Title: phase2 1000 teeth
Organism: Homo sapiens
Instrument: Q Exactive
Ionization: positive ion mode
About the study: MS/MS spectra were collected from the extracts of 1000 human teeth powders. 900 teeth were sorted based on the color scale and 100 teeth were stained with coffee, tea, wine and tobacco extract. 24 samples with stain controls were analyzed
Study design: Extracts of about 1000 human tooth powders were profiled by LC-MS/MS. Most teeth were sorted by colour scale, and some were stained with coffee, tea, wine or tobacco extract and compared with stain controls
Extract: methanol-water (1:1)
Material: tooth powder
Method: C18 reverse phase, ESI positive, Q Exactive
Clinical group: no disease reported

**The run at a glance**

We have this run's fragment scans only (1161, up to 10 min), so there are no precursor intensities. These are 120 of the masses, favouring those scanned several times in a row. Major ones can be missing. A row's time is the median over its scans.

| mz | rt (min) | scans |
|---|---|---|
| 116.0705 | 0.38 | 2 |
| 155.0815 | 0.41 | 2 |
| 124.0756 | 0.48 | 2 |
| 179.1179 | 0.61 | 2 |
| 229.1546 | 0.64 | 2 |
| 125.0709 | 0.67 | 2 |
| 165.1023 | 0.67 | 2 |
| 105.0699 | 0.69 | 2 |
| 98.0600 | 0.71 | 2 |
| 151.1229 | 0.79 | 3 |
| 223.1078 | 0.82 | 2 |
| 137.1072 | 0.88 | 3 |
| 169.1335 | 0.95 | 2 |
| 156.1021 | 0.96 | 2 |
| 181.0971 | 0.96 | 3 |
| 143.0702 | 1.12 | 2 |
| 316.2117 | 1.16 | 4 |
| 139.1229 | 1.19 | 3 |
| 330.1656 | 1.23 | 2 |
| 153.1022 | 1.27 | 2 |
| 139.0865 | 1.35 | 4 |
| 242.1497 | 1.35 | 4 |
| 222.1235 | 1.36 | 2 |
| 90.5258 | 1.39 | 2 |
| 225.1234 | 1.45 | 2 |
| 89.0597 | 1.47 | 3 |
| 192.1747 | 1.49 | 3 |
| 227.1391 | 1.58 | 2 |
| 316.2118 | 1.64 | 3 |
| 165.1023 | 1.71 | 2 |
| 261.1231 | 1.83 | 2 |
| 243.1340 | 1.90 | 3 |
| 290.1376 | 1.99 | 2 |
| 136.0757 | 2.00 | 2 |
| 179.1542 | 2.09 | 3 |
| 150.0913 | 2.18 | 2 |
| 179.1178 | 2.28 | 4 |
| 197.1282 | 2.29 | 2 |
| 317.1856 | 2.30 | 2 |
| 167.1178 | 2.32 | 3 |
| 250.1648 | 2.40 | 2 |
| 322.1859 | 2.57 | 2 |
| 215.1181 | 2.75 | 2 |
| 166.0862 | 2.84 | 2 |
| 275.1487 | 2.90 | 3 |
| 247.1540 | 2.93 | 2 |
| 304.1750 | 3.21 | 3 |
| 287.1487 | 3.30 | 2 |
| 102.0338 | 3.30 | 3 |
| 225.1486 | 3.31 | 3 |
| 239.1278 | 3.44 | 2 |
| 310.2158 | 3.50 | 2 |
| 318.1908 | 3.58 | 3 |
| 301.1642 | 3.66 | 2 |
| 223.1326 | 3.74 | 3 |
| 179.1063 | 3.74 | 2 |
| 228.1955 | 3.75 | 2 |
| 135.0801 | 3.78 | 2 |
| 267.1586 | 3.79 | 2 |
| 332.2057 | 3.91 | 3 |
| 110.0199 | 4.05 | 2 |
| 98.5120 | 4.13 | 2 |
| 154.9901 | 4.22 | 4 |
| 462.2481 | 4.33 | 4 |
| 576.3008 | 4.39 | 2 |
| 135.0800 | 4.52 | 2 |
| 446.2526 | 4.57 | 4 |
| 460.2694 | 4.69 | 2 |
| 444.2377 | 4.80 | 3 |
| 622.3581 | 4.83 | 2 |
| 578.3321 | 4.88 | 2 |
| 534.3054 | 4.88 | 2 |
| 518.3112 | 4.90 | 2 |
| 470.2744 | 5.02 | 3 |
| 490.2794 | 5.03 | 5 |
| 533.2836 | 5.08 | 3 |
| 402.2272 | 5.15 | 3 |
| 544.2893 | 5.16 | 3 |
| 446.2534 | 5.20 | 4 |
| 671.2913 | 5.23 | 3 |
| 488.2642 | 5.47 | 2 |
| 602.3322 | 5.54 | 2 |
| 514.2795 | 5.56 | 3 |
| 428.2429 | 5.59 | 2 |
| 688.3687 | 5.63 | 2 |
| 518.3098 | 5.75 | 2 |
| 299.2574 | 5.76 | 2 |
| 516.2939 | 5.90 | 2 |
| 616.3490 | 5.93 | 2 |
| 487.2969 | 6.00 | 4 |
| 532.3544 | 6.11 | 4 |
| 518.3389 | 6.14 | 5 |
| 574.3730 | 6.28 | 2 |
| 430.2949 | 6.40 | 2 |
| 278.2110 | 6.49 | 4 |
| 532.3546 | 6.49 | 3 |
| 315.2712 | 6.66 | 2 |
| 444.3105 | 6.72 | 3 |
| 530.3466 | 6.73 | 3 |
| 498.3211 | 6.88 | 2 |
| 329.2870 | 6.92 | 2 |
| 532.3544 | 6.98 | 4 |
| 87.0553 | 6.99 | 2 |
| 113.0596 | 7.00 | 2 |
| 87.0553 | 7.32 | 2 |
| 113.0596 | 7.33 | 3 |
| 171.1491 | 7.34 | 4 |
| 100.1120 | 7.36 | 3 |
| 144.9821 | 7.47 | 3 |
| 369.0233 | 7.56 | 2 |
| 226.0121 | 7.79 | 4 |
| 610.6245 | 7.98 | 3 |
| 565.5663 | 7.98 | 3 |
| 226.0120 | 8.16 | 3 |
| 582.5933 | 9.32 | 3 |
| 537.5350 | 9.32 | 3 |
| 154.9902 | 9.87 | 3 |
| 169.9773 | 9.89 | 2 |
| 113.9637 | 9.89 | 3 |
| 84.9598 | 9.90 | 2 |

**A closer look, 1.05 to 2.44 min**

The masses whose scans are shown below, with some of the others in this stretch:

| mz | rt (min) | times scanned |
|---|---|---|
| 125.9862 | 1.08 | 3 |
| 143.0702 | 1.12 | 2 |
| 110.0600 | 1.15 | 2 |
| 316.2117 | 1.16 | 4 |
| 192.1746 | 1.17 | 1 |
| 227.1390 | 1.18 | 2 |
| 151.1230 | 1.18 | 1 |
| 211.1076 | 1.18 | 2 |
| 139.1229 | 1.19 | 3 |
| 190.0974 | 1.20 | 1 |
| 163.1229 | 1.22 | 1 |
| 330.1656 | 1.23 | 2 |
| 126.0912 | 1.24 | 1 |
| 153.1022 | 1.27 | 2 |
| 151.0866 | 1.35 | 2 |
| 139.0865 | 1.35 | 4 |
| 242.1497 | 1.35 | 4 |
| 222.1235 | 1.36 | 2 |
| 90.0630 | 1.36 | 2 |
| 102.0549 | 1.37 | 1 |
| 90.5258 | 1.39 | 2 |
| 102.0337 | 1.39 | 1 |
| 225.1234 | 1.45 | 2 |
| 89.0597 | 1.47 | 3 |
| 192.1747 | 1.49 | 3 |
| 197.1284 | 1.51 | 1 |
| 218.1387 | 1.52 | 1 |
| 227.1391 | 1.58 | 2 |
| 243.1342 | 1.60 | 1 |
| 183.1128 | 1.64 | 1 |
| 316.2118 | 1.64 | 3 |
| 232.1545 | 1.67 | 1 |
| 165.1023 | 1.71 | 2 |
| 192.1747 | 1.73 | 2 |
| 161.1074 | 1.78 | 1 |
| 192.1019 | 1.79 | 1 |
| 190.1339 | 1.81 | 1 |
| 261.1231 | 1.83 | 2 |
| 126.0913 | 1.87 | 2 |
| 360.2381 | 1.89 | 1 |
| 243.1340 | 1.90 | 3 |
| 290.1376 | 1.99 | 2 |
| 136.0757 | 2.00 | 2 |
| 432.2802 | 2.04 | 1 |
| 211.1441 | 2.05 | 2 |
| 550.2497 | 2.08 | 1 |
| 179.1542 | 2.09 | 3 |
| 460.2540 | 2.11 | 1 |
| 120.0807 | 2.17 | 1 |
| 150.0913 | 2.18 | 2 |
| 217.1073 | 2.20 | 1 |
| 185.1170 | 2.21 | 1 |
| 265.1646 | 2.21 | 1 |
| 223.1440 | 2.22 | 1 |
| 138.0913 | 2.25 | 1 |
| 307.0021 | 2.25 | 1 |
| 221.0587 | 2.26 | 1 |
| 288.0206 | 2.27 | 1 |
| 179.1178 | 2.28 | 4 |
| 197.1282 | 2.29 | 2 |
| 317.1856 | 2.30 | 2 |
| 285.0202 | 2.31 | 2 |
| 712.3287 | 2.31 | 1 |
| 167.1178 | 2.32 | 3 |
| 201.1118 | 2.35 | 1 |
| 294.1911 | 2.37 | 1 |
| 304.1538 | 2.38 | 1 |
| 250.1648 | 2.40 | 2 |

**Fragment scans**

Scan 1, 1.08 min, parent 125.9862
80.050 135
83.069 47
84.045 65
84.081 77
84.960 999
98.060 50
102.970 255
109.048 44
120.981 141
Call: Likely calcium adduct ion: CaC3H4NO2+.

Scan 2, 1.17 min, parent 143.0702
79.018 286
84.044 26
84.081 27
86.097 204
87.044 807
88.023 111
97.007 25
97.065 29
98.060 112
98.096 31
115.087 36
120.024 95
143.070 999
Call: Low-mass fragments fit 98.060 C5H8NO+, 87.044 C4H7O2+. No formula scored well. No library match.

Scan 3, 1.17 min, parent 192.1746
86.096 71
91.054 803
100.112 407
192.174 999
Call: [M]+ of C13H22N; a weak lead is Benzyl-triethylammonium, CC[N+](CC)(CC)Cc1ccccc1 or something close to it. Class: Benzene and substituted derivatives.
Chance of each structure for C13H22N [M]+:
- Benzyl-triethylammonium, CC[N+](CC)(CC)Cc1ccccc1: 47%
- other: 53%

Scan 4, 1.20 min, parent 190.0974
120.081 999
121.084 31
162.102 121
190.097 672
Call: Precursor loses CO to 162.102. Likely formula C10H11N3O ([M+H]+, ion C10H12N3O+). This scan alone may not settle the call.
Chance of each structure for C10H11N3O [M+H]+:
- 2-amino-4-benzyl-1,4-dihydroimidazol-5-one, NC1=NC(Cc2ccccc2)C(=O)N1: 12%
- other: 88%

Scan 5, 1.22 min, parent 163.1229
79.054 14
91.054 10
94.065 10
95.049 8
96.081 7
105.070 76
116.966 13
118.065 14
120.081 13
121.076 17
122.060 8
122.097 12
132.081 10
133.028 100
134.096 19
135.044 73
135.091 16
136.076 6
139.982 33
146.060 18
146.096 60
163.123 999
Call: Precursor loses NH3 to 146.096, C2H4 to 135.091, C3H6 to 121.076, C2H7N to 118.065. Likely formula C10H14N2 ([M+H]+, ion C10H15N2+).

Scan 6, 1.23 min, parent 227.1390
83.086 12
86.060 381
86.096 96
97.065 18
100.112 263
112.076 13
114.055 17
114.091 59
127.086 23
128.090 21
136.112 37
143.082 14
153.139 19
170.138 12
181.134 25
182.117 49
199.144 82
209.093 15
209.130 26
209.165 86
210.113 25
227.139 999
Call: Precursor loses CO to 199.144, CH3NO to 182.117. [M+H]+ of C11H18N2O3; a weak lead is cyclo(L-Leu-L-4-Hyp), CC(C)CC1NC(=O)C2CC(O)CN2C1=O or something close to it. Class: Carboxylic acids and derivatives.
Chance of each structure for C11H18N2O3 [M+H]+:
- cyclo(L-Leu-L-4-Hyp), CC(C)CC1NC(=O)C2CC(O)CN2C1=O: 20%
- CC(C)CC1NC(=O)C2C(O)CCN2C1=O: 5%
- CCC(C)C1NC(=O)C2CC(O)CN2C1=O: 4%
- other: 71%

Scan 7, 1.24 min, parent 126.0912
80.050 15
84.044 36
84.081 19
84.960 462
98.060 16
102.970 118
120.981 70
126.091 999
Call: Ion formula C7H12NO+; adduct and structure open. This ion alone may not settle the call.

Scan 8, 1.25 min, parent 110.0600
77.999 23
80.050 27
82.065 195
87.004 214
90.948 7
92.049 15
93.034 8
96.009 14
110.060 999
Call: Precursor loses CO to 82.065, CH2O to 80.050. Ion formula probably C6H8NO+.

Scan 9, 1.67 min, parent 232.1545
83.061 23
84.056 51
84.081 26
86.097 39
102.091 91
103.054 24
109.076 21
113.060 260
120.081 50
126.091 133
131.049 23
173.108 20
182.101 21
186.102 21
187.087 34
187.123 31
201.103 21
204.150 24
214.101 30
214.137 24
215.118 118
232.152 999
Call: Precursor loses C6H10O4 to 86.097. Low-mass fragments fit 126.091 C7H12NO+, 113.060 C6H9O2+, 102.091 C5H12NO+, 86.097 C5H12N+, 84.056 C3H6N3+. No formula scored well. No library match.

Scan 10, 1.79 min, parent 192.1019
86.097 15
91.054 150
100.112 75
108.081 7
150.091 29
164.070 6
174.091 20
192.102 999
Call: Ion formula C11H14NO2+; adduct and structure open.

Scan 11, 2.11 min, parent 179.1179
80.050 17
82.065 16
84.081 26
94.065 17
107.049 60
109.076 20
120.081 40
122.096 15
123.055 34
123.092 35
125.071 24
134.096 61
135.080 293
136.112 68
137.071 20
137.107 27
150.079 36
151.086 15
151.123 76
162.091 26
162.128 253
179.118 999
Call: Ion formula C10H15N2O+; adduct and structure open.

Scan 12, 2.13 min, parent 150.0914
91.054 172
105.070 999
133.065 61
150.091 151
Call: Ion formula C9H12NO+; adduct and structure open. Class: Benzene and substituted derivatives.

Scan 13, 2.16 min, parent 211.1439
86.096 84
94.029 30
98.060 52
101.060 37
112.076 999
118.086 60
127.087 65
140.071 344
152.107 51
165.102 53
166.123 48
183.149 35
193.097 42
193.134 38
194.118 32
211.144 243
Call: Likely formula C11H18N2O2 ([M+H]+, ion C11H19N2O2+).
Chance of each structure for C11H18N2O2 [M+H]+:
- Cyclo(proline-leucine), CC(C)CC1NC(=O)C2CCCN2C1=O: 14%
- 3-methyl-N-(2-oxoazepan-3-yl)but-2-enamide, CC(C)=CC(=O)NC1CCCCNC1=O: 4%
- other: 82%

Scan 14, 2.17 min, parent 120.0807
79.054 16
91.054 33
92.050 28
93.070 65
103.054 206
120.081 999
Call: Ion formula C8H10N+; adduct and structure open.

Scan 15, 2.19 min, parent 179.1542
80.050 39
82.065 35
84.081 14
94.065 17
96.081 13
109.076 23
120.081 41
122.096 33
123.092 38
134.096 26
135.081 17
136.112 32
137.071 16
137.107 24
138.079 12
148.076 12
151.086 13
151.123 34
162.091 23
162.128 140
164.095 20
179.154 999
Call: Likely formula C11H18N2 ([M+H]+, ion C11H19N2+).

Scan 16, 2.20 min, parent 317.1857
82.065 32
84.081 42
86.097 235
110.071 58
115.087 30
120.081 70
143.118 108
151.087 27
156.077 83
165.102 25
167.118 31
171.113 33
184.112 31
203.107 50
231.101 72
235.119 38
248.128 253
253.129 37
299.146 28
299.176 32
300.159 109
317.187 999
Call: Formula only (level 4): C18H24N2O3, [M+H]+.

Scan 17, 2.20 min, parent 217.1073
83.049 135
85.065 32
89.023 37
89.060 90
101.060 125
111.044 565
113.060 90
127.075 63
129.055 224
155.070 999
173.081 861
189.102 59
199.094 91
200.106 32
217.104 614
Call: Low-mass fragments fit 155.070 C8H11O3+, 129.055 C6H9O3+, 111.044 C6H7O2+, 101.060 C5H9O2+, 83.049 C5H7O+. Candidate ion formulas, none certain: C10H17O5+ 0.89. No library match.

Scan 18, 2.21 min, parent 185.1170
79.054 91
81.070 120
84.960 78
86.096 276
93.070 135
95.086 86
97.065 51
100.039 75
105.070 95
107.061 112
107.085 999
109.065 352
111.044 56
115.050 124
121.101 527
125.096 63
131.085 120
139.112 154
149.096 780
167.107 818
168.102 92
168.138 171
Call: Precursor loses H2O to 167.107, 2 H2O to 149.096, CH2O2 to 139.112, CH2O2 + H2O to 121.101. Low-mass fragments fit 139.112 C9H15O+, 121.101 C9H13+, 109.065 C7H9O+, 107.085 C8H11+, 93.070 C7H9+. No formula scored well. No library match.

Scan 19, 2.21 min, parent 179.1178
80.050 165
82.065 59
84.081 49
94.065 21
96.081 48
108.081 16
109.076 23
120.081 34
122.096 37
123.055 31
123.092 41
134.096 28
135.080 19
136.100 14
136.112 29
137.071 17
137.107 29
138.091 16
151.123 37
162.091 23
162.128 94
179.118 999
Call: Ion formula C10H15N2O+; adduct and structure open.

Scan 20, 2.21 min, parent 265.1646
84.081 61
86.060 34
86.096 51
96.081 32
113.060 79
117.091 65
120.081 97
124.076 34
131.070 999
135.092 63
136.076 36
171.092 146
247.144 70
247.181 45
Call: Low-mass fragments fit 135.092 C8H11N2+, 131.070 C6H11O3+, 120.081 C8H10N+, 117.091 C6H13O2+, 84.081 C5H10N+. No formula scored well. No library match.

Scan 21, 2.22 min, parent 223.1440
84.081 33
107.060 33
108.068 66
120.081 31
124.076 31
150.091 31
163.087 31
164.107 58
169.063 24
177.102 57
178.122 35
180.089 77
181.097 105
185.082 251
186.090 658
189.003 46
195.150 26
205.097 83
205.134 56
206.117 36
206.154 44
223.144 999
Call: Precursor loses C3H6 to 181.097. Ion formula probably C12H19N2O2+.

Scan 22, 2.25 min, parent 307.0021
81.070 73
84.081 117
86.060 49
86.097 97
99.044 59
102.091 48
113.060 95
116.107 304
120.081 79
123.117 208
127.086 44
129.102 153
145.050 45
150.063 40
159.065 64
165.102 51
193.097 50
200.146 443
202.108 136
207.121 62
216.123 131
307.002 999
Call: Ion formula C10H9ClN4NaO2S+; adduct and structure open. This ion alone may not settle the call.

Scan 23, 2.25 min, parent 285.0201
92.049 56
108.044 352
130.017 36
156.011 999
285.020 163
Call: [M+H]+, C10H9ClN4O2S, Nc1ccc(S(=O)(=O)Nc2ccc(Cl)nn2)cc1, Sulfachloropyridazine [level 2] Isomers are not excluded. Compound class: Benzene and substituted derivatives.

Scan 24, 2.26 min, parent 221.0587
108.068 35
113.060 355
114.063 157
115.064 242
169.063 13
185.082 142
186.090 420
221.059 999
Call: Precursor loses HCl to 185.082. Ion formula probably C10H10ClN4+.

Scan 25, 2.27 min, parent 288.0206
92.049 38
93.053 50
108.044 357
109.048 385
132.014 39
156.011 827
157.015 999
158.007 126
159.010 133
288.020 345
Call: Likely Cc1onc(NS(=O)(=O)c2ccc(N)cc2)c1Cl (C10H10ClN3O3S, [M+H]+).
Chance of each structure for C10H10ClN3O3S [M+H]+:
- Cc1onc(NS(=O)(=O)c2ccc(N)cc2)c1Cl: 73%
- other: 27%

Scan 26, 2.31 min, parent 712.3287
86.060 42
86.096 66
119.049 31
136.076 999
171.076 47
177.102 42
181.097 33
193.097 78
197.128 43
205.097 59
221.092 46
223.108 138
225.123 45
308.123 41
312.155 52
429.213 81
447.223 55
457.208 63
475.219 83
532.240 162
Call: Likely formula C34H45N7O10 ([M+H]+, ion C34H46N7O10+).
Chance of each structure for C34H45N7O10 [M+H]+:
- CC(C)CC(NC(=O)C1CCC(=O)N1)C(=O)NC(CO)C(=O)NC(Cc1ccc(O)cc1)C(=O)NCC(=O)NC(Cc1ccc(O)cc1)C(N)=O (in silico): 11%
- CCC(C)C(NC(=O)C1CCC(=O)N1)C(=O)NC(CO)C(=O)NC(Cc1ccc(O)cc1)C(=O)NCC(=O)NC(Cc1ccc(O)cc1)C(N)=O (in silico): 3%
- other: 86%

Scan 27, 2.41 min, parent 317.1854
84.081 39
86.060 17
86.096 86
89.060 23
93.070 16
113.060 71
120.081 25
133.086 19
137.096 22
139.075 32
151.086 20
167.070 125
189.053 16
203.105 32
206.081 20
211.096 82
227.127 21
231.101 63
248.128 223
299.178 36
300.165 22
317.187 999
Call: Likely formula C18H24N2O3 ([M+H]+, ion C18H25N2O3+). This scan alone may not settle the call.

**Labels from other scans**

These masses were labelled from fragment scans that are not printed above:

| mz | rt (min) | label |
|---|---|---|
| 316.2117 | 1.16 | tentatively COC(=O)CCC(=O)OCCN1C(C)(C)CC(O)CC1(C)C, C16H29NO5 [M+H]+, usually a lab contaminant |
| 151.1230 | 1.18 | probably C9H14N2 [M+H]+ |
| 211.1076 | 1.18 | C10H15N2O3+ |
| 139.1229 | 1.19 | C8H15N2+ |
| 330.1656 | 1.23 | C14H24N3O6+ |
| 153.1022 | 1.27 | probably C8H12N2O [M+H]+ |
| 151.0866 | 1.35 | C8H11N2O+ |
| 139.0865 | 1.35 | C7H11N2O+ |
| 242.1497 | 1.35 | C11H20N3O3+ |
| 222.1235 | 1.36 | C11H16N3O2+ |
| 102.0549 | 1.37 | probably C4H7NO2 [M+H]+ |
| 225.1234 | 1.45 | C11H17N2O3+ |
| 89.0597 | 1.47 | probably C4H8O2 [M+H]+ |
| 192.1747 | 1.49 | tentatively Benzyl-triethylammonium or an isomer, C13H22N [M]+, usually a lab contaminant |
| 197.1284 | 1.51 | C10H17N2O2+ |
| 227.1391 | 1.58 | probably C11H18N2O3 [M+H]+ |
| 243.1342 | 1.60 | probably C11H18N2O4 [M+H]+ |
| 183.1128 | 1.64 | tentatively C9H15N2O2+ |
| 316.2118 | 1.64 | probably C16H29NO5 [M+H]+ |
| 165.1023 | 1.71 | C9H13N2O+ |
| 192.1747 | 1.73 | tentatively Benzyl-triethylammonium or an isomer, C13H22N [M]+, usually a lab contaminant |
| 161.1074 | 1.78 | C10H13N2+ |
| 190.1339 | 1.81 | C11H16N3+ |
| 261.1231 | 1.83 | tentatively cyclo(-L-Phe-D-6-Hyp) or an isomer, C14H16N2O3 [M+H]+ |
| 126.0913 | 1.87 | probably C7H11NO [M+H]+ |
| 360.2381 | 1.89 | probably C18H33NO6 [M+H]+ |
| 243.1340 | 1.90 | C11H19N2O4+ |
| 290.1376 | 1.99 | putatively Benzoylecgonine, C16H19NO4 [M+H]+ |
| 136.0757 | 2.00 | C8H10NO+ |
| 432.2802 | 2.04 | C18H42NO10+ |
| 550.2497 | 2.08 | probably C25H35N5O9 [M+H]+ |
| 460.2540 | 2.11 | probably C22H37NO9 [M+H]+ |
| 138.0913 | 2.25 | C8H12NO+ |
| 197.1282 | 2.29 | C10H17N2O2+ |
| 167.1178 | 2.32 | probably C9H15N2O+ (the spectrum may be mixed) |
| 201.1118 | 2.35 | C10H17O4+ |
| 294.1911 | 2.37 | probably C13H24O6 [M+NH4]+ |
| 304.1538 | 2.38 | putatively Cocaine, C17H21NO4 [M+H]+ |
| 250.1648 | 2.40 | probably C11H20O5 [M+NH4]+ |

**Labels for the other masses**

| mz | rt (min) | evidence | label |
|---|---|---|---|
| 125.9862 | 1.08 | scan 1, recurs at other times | probably a calcium adduct ion (perhaps background, or a peak's tail) |
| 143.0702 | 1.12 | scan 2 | unlabelled |
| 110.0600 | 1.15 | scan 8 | tentatively C6H8NO+ |
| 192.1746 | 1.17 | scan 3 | tentatively Benzyl-triethylammonium or an isomer, C13H22N [M]+, usually a lab contaminant |
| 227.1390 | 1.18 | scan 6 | tentatively cyclo(L-Leu-L-4-Hyp) or an isomer, C11H18N2O3 [M+H]+ |
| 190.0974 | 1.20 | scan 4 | probably C10H11N3O [M+H]+ |
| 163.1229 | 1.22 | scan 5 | probably C10H14N2 [M+H]+ |
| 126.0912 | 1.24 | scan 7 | probably C7H12NO+ |
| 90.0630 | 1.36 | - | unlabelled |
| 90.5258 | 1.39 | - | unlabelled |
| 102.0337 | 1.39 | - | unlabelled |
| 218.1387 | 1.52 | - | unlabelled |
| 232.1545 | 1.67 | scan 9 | unlabelled |
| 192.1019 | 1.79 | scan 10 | C11H14NO2+ |
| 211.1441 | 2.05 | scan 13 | probably C11H18N2O2 [M+H]+ |
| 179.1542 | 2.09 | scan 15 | probably C11H18N2 [M+H]+ |
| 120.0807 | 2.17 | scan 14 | C8H10N+ |
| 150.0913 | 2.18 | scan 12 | C9H12NO+ |
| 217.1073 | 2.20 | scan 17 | unlabelled |
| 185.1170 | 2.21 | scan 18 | unlabelled |
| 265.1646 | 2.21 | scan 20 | unlabelled |
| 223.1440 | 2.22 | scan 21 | tentatively C12H19N2O2+ |
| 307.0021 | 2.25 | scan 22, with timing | probably [M+Na]+ of the molecule that gives 285.0202 (putatively Sulfachloropyridazine), often an added standard |
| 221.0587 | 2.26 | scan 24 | tentatively C10H10ClN4+ |
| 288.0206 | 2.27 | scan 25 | likely Cc1onc(NS(=O)(=O)c2ccc(N)cc2)c1Cl, C10H10ClN3O3S [M+H]+, often an added standard |
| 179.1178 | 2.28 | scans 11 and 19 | C10H15N2O+ |
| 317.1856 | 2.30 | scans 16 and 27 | probably C18H24N2O3 [M+H]+ |
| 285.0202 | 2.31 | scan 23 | putatively Sulfachloropyridazine, C10H9ClN4O2S [M+H]+, often an added standard |
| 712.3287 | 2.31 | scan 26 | probably C34H45N7O10 [M+H]+ |

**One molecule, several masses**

- At 2.31 min, 2 masses probably come from one molecule, putatively Sulfachloropyridazine (C10H9ClN4O2S), often an added standard: 285.0202 [M+H]+ and 307.0021 [M+Na]+.